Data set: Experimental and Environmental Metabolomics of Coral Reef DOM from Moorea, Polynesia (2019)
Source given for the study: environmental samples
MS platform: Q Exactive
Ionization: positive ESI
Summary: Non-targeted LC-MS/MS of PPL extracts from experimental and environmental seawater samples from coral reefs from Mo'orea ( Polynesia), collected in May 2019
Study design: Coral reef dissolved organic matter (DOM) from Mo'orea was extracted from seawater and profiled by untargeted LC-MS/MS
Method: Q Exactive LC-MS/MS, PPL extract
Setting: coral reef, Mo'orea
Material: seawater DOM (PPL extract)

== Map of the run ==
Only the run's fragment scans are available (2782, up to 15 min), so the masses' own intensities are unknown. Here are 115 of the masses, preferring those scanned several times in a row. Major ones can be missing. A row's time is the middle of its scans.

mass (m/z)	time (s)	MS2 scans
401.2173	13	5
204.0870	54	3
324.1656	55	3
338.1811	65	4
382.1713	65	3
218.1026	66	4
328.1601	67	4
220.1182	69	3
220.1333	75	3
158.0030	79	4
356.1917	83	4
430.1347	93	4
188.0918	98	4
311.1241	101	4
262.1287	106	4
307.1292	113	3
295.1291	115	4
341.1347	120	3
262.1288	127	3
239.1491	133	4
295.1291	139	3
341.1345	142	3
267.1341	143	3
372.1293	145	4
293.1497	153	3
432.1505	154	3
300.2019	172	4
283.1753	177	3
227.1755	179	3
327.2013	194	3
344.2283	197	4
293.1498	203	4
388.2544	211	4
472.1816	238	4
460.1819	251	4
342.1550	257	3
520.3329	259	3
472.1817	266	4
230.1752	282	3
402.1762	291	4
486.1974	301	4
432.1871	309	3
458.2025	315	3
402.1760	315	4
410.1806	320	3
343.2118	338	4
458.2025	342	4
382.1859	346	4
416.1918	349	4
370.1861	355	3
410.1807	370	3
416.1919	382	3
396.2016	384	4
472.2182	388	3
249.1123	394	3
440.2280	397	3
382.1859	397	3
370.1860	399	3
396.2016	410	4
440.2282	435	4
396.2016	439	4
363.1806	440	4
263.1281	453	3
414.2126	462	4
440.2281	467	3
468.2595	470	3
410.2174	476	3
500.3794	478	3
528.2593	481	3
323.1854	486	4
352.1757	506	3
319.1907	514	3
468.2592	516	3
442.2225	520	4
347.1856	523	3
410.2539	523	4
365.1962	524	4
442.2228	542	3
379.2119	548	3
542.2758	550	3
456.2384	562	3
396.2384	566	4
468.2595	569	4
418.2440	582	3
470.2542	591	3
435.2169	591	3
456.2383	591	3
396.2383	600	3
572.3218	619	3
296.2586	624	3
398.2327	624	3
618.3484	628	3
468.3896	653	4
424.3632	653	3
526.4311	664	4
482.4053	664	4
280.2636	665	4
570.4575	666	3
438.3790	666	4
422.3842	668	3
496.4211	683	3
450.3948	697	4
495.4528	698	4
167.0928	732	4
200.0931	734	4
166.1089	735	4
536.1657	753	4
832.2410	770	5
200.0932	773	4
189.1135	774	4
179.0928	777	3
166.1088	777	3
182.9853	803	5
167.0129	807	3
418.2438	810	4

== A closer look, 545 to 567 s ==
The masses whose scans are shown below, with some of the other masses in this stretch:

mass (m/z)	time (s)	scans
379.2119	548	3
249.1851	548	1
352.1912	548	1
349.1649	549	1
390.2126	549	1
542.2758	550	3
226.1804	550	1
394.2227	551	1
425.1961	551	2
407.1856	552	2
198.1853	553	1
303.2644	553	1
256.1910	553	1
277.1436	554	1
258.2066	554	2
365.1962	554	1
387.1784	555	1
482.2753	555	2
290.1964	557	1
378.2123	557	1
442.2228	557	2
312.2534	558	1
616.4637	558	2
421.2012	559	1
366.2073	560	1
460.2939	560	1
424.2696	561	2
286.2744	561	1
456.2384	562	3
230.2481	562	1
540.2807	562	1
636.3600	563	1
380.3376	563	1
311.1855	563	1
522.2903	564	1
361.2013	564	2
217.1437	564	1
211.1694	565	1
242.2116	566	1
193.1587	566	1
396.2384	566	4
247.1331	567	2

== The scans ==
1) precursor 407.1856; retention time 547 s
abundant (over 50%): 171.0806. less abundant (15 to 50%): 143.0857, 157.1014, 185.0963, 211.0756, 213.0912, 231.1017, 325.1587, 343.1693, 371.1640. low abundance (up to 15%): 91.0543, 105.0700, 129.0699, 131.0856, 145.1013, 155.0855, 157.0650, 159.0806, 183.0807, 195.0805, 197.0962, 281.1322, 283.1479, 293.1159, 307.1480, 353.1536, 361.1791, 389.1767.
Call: Composition C25H27O5+; not identified further.
Assigned peaks: 91.0543 C7H7+ | 105.0700 C8H9+ | 129.0699 C10H9+ | 131.0856 C10H11+ | 143.0857 C11H11+ | 145.1013 C11H13+ | 155.0855 C12H11+ | 157.0650 C11H9O+ | 157.1014 C12H13+ | 159.0806 C11H11O+ | 171.0806 C12H11O+ | 183.0807 C13H11O+ | 185.0963 C13H13O+ | 195.0805 C14H11O+ | 197.0962 C14H13O+ | 211.0756 C14H11O2+ | 213.0912 C14H13O2+ | 231.1017 C14H15O3+ | 281.1322 C22H17+ | 283.1479 C22H19+ | 307.1480 C24H19+ | 325.1587 C24H21O+ | 343.1693 C24H23O2+ | 353.1536 C25H21O2+ | 361.1791 C24H25O3+ | 371.1640 C25H23O3+

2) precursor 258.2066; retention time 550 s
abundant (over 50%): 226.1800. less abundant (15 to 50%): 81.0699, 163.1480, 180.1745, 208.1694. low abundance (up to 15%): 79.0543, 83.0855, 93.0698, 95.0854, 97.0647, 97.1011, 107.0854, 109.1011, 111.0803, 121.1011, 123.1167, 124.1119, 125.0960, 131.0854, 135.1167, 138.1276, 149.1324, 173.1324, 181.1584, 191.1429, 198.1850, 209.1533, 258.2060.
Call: Composition C14H28NO3+; not identified further.
Assigned peaks: 81.0699 C6H9+ | 83.0855 C6H11+ | 93.0698 C7H9+ | 95.0854 C7H11+ | 97.0647 C6H9O+ | 97.1011 C7H13+ | 107.0854 C8H11+ | 111.0803 C7H11O+ | 121.1011 C9H13+ | 163.1480 C12H19+ | 173.1324 C13H17+ | 180.1745 C12H22N+ | 181.1584 C12H21O+ | 198.1850 C12H24NO+ | 208.1694 C13H22NO+ | 226.1800 C13H24NO2+ | 258.2060 C14H28NO3+ precursor

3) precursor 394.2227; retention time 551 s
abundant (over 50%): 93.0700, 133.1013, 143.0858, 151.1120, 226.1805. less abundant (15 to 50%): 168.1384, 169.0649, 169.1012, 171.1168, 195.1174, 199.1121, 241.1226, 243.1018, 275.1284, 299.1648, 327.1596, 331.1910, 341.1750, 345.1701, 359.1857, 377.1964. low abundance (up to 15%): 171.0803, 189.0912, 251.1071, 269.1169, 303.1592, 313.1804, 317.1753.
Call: Composition C21H32NO6+; not identified further.
Assigned peaks: 93.0700 C7H9+ | 133.1013 C10H13+ | 143.0858 C11H11+ | 151.1120 C10H15O+ | 168.1384 C10H18NO+ | 169.0649 C12H9O+ | 169.1012 C13H13+ | 171.0803 C12H11O+ | 171.1168 C13H15+ | 189.0912 C12H13O2+ | 195.1174 C15H15+ | 199.1121 C14H15O+ | 226.1805 C13H24NO2+ | 275.1284 C16H19O4+ | 299.1648 C19H23O3+ | 303.1592 C18H23O4+ | 313.1804 C20H25O3+ | 317.1753 C19H25O4+ | 327.1596 C20H23O4+ | 331.1910 C20H27O4+ | 341.1750 C21H25O4+ | 345.1701 C20H25O5+ | 359.1857 C21H27O5+ | 377.1964 C21H29O6+

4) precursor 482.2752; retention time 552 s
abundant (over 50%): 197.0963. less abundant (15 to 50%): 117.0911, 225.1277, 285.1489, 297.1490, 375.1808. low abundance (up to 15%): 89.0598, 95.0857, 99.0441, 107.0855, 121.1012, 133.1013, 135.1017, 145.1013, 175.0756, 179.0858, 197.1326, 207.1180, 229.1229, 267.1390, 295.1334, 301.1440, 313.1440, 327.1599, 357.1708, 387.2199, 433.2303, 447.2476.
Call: Likely formula C25H36O8 ([M+NH4]+, ion C25H40NO8+).
Assigned peaks: 89.0598 C4H9O2+ | 95.0857 C7H11+ | 117.0911 C6H13O2+ | 133.1013 C10H13+ | 135.1017 C6H15O3+ | 175.0756 C11H11O2+ | 179.0858 C14H11+ | 197.0963 C14H13O+ | 197.1326 C15H17+ | 207.1180 C16H15+ | 225.1277 C16H17O+ | 229.1229 C15H17O2+

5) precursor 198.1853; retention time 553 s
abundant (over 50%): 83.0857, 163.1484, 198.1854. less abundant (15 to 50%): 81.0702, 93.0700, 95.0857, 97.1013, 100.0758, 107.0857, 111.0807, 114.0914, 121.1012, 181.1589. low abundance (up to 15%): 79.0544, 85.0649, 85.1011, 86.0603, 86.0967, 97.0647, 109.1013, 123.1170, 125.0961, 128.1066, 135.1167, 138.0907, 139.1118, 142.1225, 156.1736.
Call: Composition C12H24NO+; not identified further.
Assigned peaks: 79.0544 C6H7+ | 81.0702 C6H9+ | 83.0857 C6H11+ | 85.0649 C5H9O+ | 85.1011 C6H13+ | 86.0603 C4H8NO+ | 86.0967 C5H12N+ | 93.0700 C7H9+ | 95.0857 C7H11+ | 97.0647 C6H9O+ | 97.1013 C7H13+ | 100.0758 C5H10NO+ | 107.0857 C8H11+ | 109.1013 C8H13+ | 111.0807 C7H11O+ | 114.0914 C6H12NO+ | 121.1012 C9H13+ | 123.1170 C9H15+ | 125.0961 C8H13O+ | 128.1066 C7H14NO+ | 135.1167 C10H15+ | 139.1118 C9H15O+ | 142.1225 C8H16NO+ | 163.1484 C12H19+ | 181.1589 C12H21O+ | 198.1854 C12H24NO+ precursor

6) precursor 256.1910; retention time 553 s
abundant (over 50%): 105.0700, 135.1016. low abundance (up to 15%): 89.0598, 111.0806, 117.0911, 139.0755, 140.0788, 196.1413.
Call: Likely formula C14H22O3 ([M+NH4]+, ion C14H26NO3+).
Possible structures for C14H22O3 [M+NH4]+ (probability): CCOCCOCCOC(C)c1ccccc1 (in silico) 0.15 | other 0.85
Assigned peaks: 105.0700 C8H9+ | 117.0911 C6H13O2+ | 135.1016 C6H15O3+

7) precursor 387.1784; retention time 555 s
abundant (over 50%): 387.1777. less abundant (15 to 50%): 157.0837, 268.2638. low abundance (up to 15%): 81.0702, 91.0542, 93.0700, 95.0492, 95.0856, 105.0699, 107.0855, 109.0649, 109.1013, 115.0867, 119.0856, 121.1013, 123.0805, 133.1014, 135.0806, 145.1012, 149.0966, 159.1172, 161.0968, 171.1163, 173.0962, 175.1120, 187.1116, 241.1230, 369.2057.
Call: Likely formula C20H28O6 ([M+Na]+, ion C20H28NaO6+).
Assigned peaks: 81.0702 C6H9+ | 91.0542 C7H7+ | 93.0700 C7H9+ | 95.0492 C6H7O+ | 95.0856 C7H11+ | 105.0699 C8H9+ | 107.0855 C8H11+ | 109.0649 C7H9O+ | 109.1013 C8H13+ | 119.0856 C9H11+ | 121.1013 C9H13+ | 123.0805 C8H11O+ | 133.1014 C10H13+ | 135.0806 C9H11O+ | 145.1012 C11H13+ | 149.0966 C10H13O+ | 157.0837 C6H14NaO3+ | 159.1172 C12H15+ | 161.0968 C11H13O+ | 171.1163 C13H15+ | 173.0962 C12H13O+ | 175.1120 C12H15O+ | 187.1116 C13H15O+ | 241.1230 C16H17O2+ | 387.1777 C20H28NaO6+ precursor

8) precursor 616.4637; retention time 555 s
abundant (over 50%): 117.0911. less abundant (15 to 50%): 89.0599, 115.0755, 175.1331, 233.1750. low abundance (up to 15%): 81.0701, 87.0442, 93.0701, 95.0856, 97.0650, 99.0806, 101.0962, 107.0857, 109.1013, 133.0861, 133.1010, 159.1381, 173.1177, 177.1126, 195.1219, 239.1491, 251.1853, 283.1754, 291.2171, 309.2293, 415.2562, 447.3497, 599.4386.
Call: [M+NH4]+ of C30H62O11; probably PPG (10), CC(O)COC(C)COC(C)COC(C)COC(C)COC(C)COC(C)COC(C)COC(C)COC(C)CO or a near isomer. Likely class: Organooxygen compounds.
Possible structures for C30H62O11 [M+NH4]+ (probability): PPG (10), CC(O)COC(C)COC(C)COC(C)COC(C)COC(C)COC(C)COC(C)COC(C)COC(C)CO 0.47 | CC(O)COC(C)COC(C)COC(C)COC(C)COCC(C)OCC(C)OCC(C)OCC(C)OCC(C)O 0.05 | other 0.48
Assigned peaks: 89.0599 C4H9O2+ | 99.0806 C6H11O+ | 115.0755 C6H11O2+ | 117.0911 C6H13O2+ | 133.0861 C6H13O3+ | 175.1331 C9H19O3+ | 233.1750 C12H25O4+

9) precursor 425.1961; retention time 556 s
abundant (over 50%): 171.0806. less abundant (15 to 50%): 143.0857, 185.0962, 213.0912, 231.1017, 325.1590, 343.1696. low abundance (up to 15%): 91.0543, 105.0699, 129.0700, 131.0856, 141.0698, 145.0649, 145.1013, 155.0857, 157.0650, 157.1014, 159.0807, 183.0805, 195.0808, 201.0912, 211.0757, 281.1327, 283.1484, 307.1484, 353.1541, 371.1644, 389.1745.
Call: Composition C25H29O6+; not identified further.
Assigned peaks: 91.0543 C7H7+ | 105.0699 C8H9+ | 129.0700 C10H9+ | 131.0856 C10H11+ | 141.0698 C11H9+ | 143.0857 C11H11+ | 145.0649 C10H9O+ | 145.1013 C11H13+ | 155.0857 C12H11+ | 157.0650 C11H9O+ | 157.1014 C12H13+ | 159.0807 C11H11O+ | 171.0806 C12H11O+ | 183.0805 C13H11O+ | 185.0962 C13H13O+ | 195.0808 C14H11O+ | 201.0912 C13H13O2+ | 211.0757 C14H11O2+ | 213.0912 C14H13O2+ | 231.1017 C14H15O3+ | 281.1327 C22H17+ | 283.1484 C22H19+ | 307.1484 C24H19+ | 325.1590 C24H21O+ | 343.1696 C24H23O2+ | 353.1541 C25H21O2+ | 371.1644 C25H23O3+ | 389.1745 C25H25O4+

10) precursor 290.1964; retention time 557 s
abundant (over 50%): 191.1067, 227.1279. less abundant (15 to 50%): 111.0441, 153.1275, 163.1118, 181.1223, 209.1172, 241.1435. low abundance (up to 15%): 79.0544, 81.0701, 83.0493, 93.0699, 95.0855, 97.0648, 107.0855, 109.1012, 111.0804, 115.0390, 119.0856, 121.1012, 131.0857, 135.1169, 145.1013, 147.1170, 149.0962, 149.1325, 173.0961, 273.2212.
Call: Level 3: related to the [M+NH4]+ ion of 4-Oxododecanedioic acid, O=C(O)CCCCCCCC(=O)CCC(=O)O, with +C2H4 (+28.0313 Da). Formula C14H24O5, [M+NH4]+. Treat the relationship as a lead only.
Assigned peaks: 79.0544 C6H7+ | 83.0493 C5H7O+ | 93.0699 C7H9+ | 95.0855 C7H11+ | 97.0648 C6H9O+ | 107.0855 C8H11+ | 109.1012 C8H13+ | 111.0441 C6H7O2+ | 111.0804 C7H11O+ | 119.0856 C9H11+ | 121.1012 C9H13+ | 135.1169 C10H15+ | 145.1013 C11H13+ | 147.1170 C11H15+ | 149.0962 C10H13O+ | 149.1325 C11H17+ | 153.1275 C10H17O+ | 163.1118 C11H15O+ | 173.0961 C12H13O+ | 181.1223 C11H17O2+ | 191.1067 C12H15O2+ | 209.1172 C12H17O3+ | 227.1279 C12H19O4+

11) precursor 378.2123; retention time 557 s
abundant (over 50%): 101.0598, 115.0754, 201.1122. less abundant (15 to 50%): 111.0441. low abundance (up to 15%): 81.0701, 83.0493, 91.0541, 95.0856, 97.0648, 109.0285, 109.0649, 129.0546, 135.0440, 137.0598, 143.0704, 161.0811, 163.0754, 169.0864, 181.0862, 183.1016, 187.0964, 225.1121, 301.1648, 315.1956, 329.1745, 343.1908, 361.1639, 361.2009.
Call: Likely formula C17H28O8 ([M+NH4]+, ion C17H32NO8+).
Assigned peaks: 83.0493 C5H7O+ | 101.0598 C5H9O2+ | 111.0441 C6H7O2+ | 115.0754 C6H11O2+ | 129.0546 C6H9O3+ | 137.0598 C8H9O2+ | 143.0704 C7H11O3+ | 161.0811 C7H13O4+ | 163.0754 C10H11O2+ | 201.1122 C10H17O4+ | 301.1648 C15H25O6+

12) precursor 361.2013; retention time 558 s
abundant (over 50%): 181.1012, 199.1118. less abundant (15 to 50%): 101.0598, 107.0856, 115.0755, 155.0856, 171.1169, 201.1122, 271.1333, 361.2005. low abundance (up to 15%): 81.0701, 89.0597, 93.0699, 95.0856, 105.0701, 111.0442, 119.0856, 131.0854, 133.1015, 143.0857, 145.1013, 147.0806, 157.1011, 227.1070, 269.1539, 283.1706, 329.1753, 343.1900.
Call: Composition C21H29O5+; not identified further.
Assigned peaks: 81.0701 C6H9+ | 93.0699 C7H9+ | 95.0856 C7H11+ | 101.0598 C5H9O2+ | 105.0701 C8H9+ | 107.0856 C8H11+ | 111.0442 C6H7O2+ | 115.0755 C6H11O2+ | 119.0856 C9H11+ | 131.0854 C10H11+ | 133.1015 C10H13+ | 143.0857 C11H11+ | 145.1013 C11H13+ | 147.0806 C10H11O+ | 155.0856 C12H11+ | 157.1011 C12H13+ | 171.1169 C13H15+ | 181.1012 C14H13+ | 199.1118 C14H15O+ | 201.1122 C10H17O4+ | 227.1070 C15H15O2+ | 269.1539 C18H21O2+ | 271.1333 C17H19O3+ | 329.1753 C20H25O4+ | 343.1900 C21H27O4+ | 361.2005 C21H29O5+ precursor

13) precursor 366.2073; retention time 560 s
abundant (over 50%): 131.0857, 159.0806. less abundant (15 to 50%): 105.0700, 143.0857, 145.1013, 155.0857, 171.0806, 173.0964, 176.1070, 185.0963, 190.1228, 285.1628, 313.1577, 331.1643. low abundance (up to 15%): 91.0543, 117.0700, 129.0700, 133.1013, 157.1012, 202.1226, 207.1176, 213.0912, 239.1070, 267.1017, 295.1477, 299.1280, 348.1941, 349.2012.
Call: Likely calcium adduct ion: CaC17H32N3O3+.

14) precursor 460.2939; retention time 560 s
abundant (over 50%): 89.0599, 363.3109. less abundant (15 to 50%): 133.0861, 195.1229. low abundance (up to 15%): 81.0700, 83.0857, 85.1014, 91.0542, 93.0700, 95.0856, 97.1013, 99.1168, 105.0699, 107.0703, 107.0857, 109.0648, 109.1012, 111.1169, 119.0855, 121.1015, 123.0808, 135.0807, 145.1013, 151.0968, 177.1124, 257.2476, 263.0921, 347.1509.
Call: [M+NH4]+ of C20H42O8S; probably CCCCCCCCCCCCOCCOCCOCCOCCOS(=O)(=O)O or a near isomer.
Assigned peaks: 85.1014 C6H13+ | 89.0599 C4H9O2+ | 107.0703 C4H11O3+ | 133.0861 C6H13O3+ | 151.0968 C6H15O4+ | 177.1124 C8H17O4+ | 195.1229 C8H19O5+ | 257.2476 C16H33O2+ | 363.3109 C20H43O5+

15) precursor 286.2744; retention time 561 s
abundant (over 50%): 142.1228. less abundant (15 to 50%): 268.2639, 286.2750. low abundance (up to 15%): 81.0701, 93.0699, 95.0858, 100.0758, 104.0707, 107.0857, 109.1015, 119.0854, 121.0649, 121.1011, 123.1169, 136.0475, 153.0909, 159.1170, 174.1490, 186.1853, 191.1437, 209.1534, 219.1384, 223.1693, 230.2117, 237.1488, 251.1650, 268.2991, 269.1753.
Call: Composition C17H36NO2+; not identified further.
Assigned peaks: 142.1228 C8H16NO+ | 174.1490 C9H20NO2+ | 268.2639 C17H34NO+ | 286.2750 C17H36NO2+ precursor

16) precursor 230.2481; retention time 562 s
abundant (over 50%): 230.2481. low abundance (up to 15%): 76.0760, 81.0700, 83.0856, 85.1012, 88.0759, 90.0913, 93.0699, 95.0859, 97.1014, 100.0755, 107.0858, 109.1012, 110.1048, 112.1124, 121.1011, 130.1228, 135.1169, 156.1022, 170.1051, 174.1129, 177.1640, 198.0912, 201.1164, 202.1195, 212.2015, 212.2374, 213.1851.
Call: Likely formula C14H31NO ([M+H]+, ion C14H32NO+).
Assigned peaks: 76.0760 C3H10NO+ | 81.0700 C6H9+ | 83.0856 C6H11+ | 85.1012 C6H13+ | 88.0759 C4H10NO+ | 90.0913 C4H12NO+ | 95.0859 C7H11+ | 97.1014 C7H13+ | 109.1012 C8H13+ | 112.1124 C7H14N+ | 130.1228 C7H16NO+ | 212.2374 C14H30N+ | 230.2481 C14H32NO+ precursor

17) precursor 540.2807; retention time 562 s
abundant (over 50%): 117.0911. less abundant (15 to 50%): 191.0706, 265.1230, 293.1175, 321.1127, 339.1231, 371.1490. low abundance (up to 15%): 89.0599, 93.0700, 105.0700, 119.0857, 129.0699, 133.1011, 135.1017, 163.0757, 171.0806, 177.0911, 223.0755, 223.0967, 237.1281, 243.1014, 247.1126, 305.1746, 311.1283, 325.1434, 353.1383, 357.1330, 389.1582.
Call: Best ion formula, uncertain: C27H42NO10+.
Assigned peaks: 89.0599 C4H9O2+ | 93.0700 C7H9+ | 105.0700 C8H9+ | 117.0911 C6H13O2+ | 119.0857 C9H11+ | 129.0699 C10H9+ | 133.1011 C10H13+ | 135.1017 C6H15O3+ | 163.0757 C10H11O2+ | 171.0806 C12H11O+ | 177.0911 C11H13O2+ | 191.0706 C11H11O3+ | 223.0755 C15H11O2+ | 223.0967 C12H15O4+ | 237.1281 C17H17O+ | 243.1014 C15H15O3+ | 247.1126 C18H15O+ | 265.1230 C18H17O2+ | 293.1175 C19H17O3+ | 305.1746 C18H25O4+

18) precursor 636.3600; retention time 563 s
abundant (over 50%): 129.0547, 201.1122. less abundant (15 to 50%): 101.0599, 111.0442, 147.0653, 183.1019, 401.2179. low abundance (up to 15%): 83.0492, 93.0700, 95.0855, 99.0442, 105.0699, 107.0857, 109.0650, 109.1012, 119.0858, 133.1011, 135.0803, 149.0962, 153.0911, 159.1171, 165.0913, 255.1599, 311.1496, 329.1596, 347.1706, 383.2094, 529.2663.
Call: Likely formula C30H50O13 ([M+NH4]+, ion C30H54NO13+).
Possible structures for C30H50O13 [M+NH4]+ (probability): O=C(O)CCCCC(=O)OCCCCOC(=O)CCCCC(=O)OCCCCOC(=O)CCCCC(=O)OCCCCO (in silico) 0.19 | other 0.81
Assigned peaks: 83.0492 C5H7O+ | 93.0700 C7H9+ | 101.0599 C5H9O2+ | 107.0857 C8H11+ | 111.0442 C6H7O2+ | 119.0858 C9H11+ | 129.0547 C6H9O3+ | 133.1011 C10H13+ | 147.0653 C6H11O4+ | 183.1019 C10H15O3+ | 201.1122 C10H17O4+ | 255.1599 C14H23O4+ | 329.1596 C16H25O7+ | 401.2179 C20H33O8+

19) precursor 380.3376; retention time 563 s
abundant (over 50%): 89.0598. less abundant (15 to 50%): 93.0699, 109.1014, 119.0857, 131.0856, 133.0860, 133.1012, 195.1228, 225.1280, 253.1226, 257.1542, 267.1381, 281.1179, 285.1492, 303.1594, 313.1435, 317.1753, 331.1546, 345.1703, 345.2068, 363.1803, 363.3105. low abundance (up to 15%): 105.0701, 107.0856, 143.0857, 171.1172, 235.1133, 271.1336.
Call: [M+NH4]+ of C20H42O5; probably 3,6,9,12-Tetraoxatetracosan-1-ol, CCCCCCCCCCCCOCCOCCOCCOCCO or a near isomer.

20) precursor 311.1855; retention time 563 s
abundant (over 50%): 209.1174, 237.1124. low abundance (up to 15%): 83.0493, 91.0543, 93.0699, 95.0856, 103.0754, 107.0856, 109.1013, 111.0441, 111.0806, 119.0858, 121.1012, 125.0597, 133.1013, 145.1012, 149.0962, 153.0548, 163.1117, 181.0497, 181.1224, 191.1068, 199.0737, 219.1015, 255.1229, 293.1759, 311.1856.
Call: Likely formula C17H26O5 ([M+H]+, ion C17H27O5+).
Assigned peaks: 103.0754 C5H11O2+ | 111.0441 C6H7O2+ | 153.0548 C8H9O3+ | 181.0497 C9H9O4+ | 191.1068 C12H15O2+ | 209.1174 C12H17O3+ | 237.1124 C13H17O4+ | 255.1229 C13H19O5+ | 293.1759 C17H25O4+ | 311.1856 C17H27O5+ precursor

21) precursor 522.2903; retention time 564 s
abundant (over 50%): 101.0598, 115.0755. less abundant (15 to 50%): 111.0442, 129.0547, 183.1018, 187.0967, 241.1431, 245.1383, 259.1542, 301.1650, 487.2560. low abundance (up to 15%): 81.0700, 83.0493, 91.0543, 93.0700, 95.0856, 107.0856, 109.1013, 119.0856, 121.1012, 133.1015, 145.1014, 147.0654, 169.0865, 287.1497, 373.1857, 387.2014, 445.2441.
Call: Likely formula C24H40O11 ([M+NH4]+, ion C24H44NO11+).
Assigned peaks: 83.0493 C5H7O+ | 93.0700 C7H9+ | 95.0856 C7H11+ | 101.0598 C5H9O2+ | 107.0856 C8H11+ | 111.0442 C6H7O2+ | 115.0755 C6H11O2+ | 119.0856 C9H11+ | 121.1012 C9H13+ | 129.0547 C6H9O3+ | 133.1015 C10H13+ | 147.0654 C6H11O4+ | 169.0865 C9H13O3+ | 183.1018 C10H15O3+ | 187.0967 C9H15O4+ | 241.1431 C13H21O4+ | 245.1383 C12H21O5+ | 259.1542 C13H23O5+ | 287.1497 C14H23O6+ | 301.1650 C15H25O6+ | 387.2014 C19H31O8+ | 445.2441 C22H37O9+

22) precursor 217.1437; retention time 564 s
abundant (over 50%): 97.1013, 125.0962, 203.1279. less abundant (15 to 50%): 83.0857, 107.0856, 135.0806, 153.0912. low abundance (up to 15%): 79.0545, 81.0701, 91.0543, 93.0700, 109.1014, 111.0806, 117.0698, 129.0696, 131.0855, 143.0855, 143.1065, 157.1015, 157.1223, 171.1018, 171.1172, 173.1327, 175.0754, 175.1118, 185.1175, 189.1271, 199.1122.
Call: [M+H]+ of C11H20O4, probably Dimethyl azelate, COC(=O)CCCCCCCC(=O)OC. Likely class: Fatty Acyls.
Possible structures for C11H20O4 [M+H]+ (probability): Dimethyl azelate, COC(=O)CCCCCCCC(=O)OC 0.71 | 10-Methoxy-10-oxodecanoic acid, COC(=O)CCCCCCCCC(=O)O 0.04 | other 0.25
Assigned peaks: 79.0545 C6H7+ | 81.0701 C6H9+ | 83.0857 C6H11+ | 93.0700 C7H9+ | 97.1013 C7H13+ | 107.0856 C8H11+ | 125.0962 C8H13O+ | 135.0806 C9H11O+ | 153.0912 C9H13O2+ | 157.1223 C9H17O2+ | 171.1018 C9H15O3+ | 185.1175 C10H17O3+ | 203.1279 C10H19O4+

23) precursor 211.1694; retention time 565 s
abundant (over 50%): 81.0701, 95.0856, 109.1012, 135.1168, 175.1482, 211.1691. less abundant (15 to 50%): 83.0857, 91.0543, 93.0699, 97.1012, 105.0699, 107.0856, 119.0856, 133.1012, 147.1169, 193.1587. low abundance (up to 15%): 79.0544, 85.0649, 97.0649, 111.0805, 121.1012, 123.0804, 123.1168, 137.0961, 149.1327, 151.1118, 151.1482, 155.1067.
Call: Level 3: related to the [M+H-H2O]+ ion of 3-hydroxylauric acid, CCCCCCCCCC(O)CC(=O)O, with +C (+12.0000 Da). That gives C13H23O2+. Treat the relationship as a lead only.
Assigned peaks: 79.0544 C6H7+ | 81.0701 C6H9+ | 83.0857 C6H11+ | 85.0649 C5H9O+ | 91.0543 C7H7+ | 93.0699 C7H9+ | 95.0856 C7H11+ | 97.0649 C6H9O+ | 97.1012 C7H13+ | 105.0699 C8H9+ | 107.0856 C8H11+ | 109.1012 C8H13+ | 111.0805 C7H11O+ | 121.1012 C9H13+ | 123.0804 C8H11O+ | 123.1168 C9H15+ | 133.1012 C10H13+ | 135.1168 C10H15+ | 137.0961 C9H13O+ | 147.1169 C11H15+ | 149.1327 C11H17+ | 151.1118 C10H15O+ | 151.1482 C11H19+ | 155.1067 C9H15O2+ | 175.1482 C13H19+ | 193.1587 C13H21O+ | 211.1691 C13H23O2+ precursor

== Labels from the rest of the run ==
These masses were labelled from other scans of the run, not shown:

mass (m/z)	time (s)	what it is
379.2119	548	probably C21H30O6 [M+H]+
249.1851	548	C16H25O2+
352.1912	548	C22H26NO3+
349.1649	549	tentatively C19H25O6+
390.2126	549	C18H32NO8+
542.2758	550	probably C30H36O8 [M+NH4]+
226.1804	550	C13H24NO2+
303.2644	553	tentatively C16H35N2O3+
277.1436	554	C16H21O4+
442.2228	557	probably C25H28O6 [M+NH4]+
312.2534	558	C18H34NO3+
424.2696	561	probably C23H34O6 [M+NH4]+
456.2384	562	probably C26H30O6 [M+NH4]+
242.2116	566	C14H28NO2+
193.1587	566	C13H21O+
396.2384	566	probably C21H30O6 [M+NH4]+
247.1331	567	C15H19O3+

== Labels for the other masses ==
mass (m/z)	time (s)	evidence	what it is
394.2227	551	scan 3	C21H32NO6+
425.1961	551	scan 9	C25H29O6+
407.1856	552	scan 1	C25H27O5+
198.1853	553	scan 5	C12H24NO+
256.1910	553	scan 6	probably C14H22O3 [M+NH4]+
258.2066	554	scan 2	C14H28NO3+
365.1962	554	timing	probably [M+H]+ of the molecule that gives 387.1784 (C20H28O6)
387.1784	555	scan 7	probably C20H28O6 [M+Na]+
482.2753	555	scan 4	probably C25H36O8 [M+NH4]+
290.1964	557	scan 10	probably C14H24O5 [M+NH4]+
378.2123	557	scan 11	probably C17H28O8 [M+NH4]+
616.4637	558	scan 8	likely PPG (10) or an isomer, C30H62O11 [M+NH4]+, usually a lab contaminant
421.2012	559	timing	probably [M+H-H2O]+ of the molecule that gives 456.2384 (C26H30O6)
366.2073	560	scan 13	probably a calcium adduct ion
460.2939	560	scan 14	likely CCCCCCCCCCCCOCCOCCOCCOCCOS(=O)(=O)O or an isomer, C20H42O8S [M+NH4]+, usually a lab contaminant
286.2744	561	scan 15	C17H36NO2+
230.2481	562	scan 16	probably C14H31NO [M+H]+
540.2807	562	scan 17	tentatively C27H42NO10+
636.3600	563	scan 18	probably C30H50O13 [M+NH4]+
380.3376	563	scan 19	likely 3,6,9,12-Tetraoxatetracosan-1-ol or an isomer, C20H42O5 [M+NH4]+, usually a lab contaminant
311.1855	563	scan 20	probably C17H26O5 [M+H]+
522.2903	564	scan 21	probably C24H40O11 [M+NH4]+
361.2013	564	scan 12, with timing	probably [M+H-H2O]+ of the molecule that gives 396.2384 (C21H30O6)
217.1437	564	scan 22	likely Dimethyl azelate, C11H20O4 [M+H]+
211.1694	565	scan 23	C13H23O2+

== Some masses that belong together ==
- At 555 s, 2 masses probably come from one molecule, C20H28O6: 387.1784 [M+Na]+ and 365.1962 [M+H]+.
- At 562 s, 2 masses probably come from one molecule, C26H30O6: 456.2384 [M+NH4]+ and 421.2012 [M+H-H2O]+.
- At 566 s, 2 masses probably come from one molecule, C21H30O6: 396.2384 [M+NH4]+ and 361.2013 [M+H-H2O]+.